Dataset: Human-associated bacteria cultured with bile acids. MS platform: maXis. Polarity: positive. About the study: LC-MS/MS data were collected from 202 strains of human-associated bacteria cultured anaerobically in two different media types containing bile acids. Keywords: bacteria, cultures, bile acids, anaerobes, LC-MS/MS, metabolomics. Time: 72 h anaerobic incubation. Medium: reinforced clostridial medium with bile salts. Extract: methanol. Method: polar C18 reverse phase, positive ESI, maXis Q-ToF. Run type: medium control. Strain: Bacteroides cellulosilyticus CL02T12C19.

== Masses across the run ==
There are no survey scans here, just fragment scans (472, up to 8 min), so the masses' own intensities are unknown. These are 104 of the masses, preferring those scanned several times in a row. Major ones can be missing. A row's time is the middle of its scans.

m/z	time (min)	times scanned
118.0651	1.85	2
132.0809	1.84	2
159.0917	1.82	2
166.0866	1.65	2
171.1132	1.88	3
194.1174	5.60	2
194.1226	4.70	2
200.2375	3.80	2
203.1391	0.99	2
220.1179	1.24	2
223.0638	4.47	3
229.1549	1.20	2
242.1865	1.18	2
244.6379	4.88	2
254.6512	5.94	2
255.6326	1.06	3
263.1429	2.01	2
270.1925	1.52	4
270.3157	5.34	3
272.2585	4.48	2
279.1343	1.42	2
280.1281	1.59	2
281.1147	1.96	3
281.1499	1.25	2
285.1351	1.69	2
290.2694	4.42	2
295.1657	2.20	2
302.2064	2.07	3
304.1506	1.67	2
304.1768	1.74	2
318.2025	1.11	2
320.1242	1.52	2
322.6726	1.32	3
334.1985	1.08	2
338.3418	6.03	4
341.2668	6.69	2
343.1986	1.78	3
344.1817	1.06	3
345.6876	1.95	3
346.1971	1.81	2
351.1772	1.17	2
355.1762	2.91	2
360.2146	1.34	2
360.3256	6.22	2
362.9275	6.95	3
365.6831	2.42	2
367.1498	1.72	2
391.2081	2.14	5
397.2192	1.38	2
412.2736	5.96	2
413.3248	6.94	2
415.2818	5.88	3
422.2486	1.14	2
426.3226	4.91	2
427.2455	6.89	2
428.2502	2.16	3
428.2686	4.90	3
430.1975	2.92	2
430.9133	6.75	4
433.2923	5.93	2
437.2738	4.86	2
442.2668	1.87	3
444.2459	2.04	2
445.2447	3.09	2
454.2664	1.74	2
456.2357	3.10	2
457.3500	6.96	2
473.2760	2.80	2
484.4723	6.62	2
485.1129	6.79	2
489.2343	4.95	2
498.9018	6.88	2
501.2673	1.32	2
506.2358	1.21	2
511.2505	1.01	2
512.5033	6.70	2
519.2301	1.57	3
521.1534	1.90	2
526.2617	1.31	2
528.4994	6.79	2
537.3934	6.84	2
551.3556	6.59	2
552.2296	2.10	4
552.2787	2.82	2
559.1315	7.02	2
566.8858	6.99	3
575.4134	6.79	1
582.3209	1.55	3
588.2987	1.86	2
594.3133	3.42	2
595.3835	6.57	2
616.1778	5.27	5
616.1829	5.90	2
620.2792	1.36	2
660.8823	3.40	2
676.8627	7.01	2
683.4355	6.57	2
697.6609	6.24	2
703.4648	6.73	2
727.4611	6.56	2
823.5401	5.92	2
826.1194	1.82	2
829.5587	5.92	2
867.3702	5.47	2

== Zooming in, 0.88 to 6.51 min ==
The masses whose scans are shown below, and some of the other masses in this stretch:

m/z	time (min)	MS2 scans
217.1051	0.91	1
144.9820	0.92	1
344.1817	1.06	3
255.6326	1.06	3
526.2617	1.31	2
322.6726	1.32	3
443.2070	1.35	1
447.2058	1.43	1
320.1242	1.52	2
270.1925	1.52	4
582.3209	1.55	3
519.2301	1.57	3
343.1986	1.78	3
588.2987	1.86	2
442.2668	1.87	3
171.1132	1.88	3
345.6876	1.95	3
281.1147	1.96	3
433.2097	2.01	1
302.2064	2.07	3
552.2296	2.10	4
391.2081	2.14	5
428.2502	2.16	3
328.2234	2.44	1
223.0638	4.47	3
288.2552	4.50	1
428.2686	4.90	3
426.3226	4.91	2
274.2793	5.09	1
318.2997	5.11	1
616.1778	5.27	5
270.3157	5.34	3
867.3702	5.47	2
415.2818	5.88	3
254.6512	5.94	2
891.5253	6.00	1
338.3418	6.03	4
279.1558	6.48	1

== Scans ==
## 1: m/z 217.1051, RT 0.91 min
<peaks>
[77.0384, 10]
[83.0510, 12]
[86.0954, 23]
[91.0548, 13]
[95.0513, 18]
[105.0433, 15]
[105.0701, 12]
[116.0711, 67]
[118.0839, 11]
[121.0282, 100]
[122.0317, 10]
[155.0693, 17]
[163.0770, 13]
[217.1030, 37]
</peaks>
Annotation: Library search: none. No confident formula. Small ions: 105.0701 C8H9+, 91.0548 C7H7+, 86.0954 C5H12N+, 77.0384 C6H5+. Often a marker: 86.0954 (leucine or isoleucine immonium); isomers are possible.

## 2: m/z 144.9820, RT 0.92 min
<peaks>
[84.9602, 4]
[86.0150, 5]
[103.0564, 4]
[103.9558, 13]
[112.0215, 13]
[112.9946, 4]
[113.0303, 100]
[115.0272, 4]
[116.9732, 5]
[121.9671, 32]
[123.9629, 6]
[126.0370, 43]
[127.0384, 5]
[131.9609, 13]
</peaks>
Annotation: Likely inorganic or metal-containing ion. A better scan would help confirm this.

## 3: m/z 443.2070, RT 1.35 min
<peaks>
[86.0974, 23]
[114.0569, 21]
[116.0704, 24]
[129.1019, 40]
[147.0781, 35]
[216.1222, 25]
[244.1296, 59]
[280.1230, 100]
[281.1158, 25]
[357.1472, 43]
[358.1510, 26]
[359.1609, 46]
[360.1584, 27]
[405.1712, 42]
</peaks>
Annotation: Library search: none. No confident formula. Small ions: 116.0704 C5H10NO2+, 86.0974 C5H12N+. Often a marker: 86.0974 (leucine or isoleucine immonium); isomers are possible.

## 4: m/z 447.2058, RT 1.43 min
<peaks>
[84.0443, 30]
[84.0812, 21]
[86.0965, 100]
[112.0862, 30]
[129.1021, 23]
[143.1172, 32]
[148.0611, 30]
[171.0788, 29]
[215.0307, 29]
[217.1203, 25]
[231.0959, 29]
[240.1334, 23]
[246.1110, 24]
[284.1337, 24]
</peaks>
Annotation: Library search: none. No confident formula. Small ions: 112.0862 C5H10N3+, 86.0965 C5H12N+, 84.0812 C5H10N+, 84.0443 C4H6NO+. Often a marker: 86.0965 (leucine or isoleucine immonium), 84.0812 (lysine or pipecolate immonium), 84.0443 (glutamate or glutamine fragment); isomers are possible.

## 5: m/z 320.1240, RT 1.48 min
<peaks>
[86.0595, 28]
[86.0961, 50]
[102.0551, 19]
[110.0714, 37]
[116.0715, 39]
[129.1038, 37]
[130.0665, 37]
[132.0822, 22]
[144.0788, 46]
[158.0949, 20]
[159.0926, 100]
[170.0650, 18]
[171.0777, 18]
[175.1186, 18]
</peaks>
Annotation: Likely formula C15H17N3O5 ([M+H]+, ion C15H18N3O5+). Class: Carboxylic acids and derivatives.
Fragment ions:
159.0926 C10H11N2+
116.0715 C5H10NO2+
110.0714 C5H8N3+
102.0551 C4H8NO2+
86.0961 C5H12N+
86.0595 C4H8NO+
Possible structures for C15H17N3O5 [M+H]+ (probability):
Tryptophyl-Aspartate, NC(Cc1c[nH]c2ccccc12)C(=O)NC(CC(=O)O)C(=O)O: 0.39
aspartyltryptophan, NC(CC(=O)O)C(=O)NC(Cc1c[nH]c2ccccc12)C(=O)O: 0.04
CC(NC(=O)C(N)Cc1c[nH]c2ccccc12)(C(=O)O)C(=O)O (in silico): 0.03
other: 0.54

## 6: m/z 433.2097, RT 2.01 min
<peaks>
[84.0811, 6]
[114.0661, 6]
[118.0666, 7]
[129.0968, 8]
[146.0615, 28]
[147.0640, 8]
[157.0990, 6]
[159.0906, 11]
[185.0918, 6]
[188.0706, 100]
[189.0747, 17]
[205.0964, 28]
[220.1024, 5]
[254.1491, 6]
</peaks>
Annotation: Likely formula C21H28N4O6 ([M+H]+, ion C21H29N4O6+).
Fragment ions:
254.1491 C12H20N3O3+
205.0964 C11H13N2O2+
188.0706 C11H10NO2+
185.0918 C8H13N2O3+
114.0661 C4H8N3O+
84.0811 C5H10N+

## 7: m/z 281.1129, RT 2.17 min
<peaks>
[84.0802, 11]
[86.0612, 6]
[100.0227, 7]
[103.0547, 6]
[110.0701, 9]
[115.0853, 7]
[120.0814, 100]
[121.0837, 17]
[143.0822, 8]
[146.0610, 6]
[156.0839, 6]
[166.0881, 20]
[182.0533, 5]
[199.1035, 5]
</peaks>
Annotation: Likely formula C13H16N2O5 ([M+H]+, ion C13H17N2O5+). Class: Carboxylic acids and derivatives.
Fragment ions:
146.0610 C9H8NO+
143.0822 C6H11N2O2+
120.0814 C8H10N+
103.0547 C8H7+
84.0802 C5H10N+

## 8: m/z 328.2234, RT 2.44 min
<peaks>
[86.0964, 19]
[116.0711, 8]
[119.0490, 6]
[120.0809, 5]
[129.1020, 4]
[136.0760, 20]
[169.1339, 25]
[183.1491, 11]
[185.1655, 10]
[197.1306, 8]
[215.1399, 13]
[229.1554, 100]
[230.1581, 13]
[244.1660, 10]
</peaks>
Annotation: Likely formula C16H29N3O4 ([M+H]+, ion C16H30N3O4+). Class: Carboxylic acids and derivatives.
Fragment ions:
244.1660 C11H22N3O3+ loss of C5H8O
229.1554 C11H21N2O3+ loss of C5H9NO
215.1399 C10H19N2O3+
185.1655 C10H21N2O+
183.1491 C10H19N2O+
169.1339 C9H17N2O+
136.0760 C8H10NO+
120.0809 C8H10N+
119.0490 C8H7O+
116.0711 C5H10NO2+
86.0964 C5H12N+
Possible structures for C16H29N3O4 [M+H]+ (probability):
Diprotin B, CC(C)CC(NC(=O)C1CCCN1C(=O)C(N)C(C)C)C(=O)O: 0.44
CCC(C)C(NC(=O)C1CCCN1C(=O)C(N)C(C)C)C(=O)O: 0.30
other: 0.26

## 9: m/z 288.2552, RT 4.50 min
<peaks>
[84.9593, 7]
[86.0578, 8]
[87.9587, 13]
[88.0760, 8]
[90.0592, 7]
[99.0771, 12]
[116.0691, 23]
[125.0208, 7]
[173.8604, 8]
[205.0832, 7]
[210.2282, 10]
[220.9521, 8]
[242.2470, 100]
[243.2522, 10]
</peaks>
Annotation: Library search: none. No confident formula. Small ions: 88.0760 C4H10NO+.

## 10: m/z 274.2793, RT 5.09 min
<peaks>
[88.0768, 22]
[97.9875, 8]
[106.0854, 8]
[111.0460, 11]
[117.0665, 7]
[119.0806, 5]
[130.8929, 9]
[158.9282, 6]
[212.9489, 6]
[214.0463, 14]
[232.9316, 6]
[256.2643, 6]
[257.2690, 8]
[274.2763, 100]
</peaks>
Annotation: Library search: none. No confident formula.

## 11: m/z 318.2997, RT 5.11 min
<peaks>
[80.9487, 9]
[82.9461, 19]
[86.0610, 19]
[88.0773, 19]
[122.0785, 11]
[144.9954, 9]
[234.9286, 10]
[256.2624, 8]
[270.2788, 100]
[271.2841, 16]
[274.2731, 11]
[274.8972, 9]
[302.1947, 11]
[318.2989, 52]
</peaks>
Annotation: The ion is C18H40NO3+.
Fragment ions:
318.2989 C18H40NO3+ precursor
274.2731 C16H36NO2+ loss of C2H4O
270.2788 C17H36NO+ loss of CH4O2
256.2624 C16H34NO+ loss of C2H6O2

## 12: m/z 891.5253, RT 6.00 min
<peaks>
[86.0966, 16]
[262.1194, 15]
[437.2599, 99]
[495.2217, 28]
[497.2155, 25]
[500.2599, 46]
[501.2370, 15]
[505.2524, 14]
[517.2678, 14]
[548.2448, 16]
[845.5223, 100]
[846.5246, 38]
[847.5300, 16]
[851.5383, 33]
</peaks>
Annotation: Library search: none. No confident formula. Mass differences fit CH2O2 to 845.5223. Small ions: 86.0966 C5H12N+. Often a marker: 86.0966 (leucine or isoleucine immonium); isomers are possible.

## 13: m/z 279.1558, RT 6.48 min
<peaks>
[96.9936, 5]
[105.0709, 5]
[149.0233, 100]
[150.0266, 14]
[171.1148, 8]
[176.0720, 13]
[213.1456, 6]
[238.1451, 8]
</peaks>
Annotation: Tentative composition C14H24NaO4+. A better scan would help confirm this.

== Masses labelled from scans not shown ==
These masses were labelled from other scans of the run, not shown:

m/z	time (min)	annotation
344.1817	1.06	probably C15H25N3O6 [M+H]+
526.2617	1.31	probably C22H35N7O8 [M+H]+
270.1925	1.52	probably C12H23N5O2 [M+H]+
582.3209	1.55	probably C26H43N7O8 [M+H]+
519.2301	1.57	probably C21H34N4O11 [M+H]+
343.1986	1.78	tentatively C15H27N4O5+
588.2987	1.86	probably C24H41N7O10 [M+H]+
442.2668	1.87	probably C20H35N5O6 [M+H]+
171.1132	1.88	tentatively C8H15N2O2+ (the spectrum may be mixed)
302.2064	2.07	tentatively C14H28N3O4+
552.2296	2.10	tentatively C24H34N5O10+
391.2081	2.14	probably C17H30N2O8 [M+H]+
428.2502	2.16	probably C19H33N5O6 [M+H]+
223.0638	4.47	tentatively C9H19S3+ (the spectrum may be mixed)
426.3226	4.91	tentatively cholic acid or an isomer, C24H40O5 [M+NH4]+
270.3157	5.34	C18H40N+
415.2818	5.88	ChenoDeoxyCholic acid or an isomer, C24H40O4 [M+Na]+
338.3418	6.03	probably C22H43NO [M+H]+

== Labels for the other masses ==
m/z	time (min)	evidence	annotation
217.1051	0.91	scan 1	unknown
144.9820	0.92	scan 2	probably an inorganic or metal-containing ion
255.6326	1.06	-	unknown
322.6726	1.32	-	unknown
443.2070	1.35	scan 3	unknown
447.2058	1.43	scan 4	unknown
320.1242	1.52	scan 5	probably C15H17N3O5 [M+H]+
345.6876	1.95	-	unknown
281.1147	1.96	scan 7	probably C13H16N2O5 [M+H]+
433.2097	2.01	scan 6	probably C21H28N4O6 [M+H]+
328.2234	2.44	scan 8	probably C16H29N3O4 [M+H]+
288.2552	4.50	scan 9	unknown
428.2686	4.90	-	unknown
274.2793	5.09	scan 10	unknown
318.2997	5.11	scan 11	C18H40NO3+
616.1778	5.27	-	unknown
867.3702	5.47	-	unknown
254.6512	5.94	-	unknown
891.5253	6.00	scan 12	unknown
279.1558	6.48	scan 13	tentatively C14H24NaO4+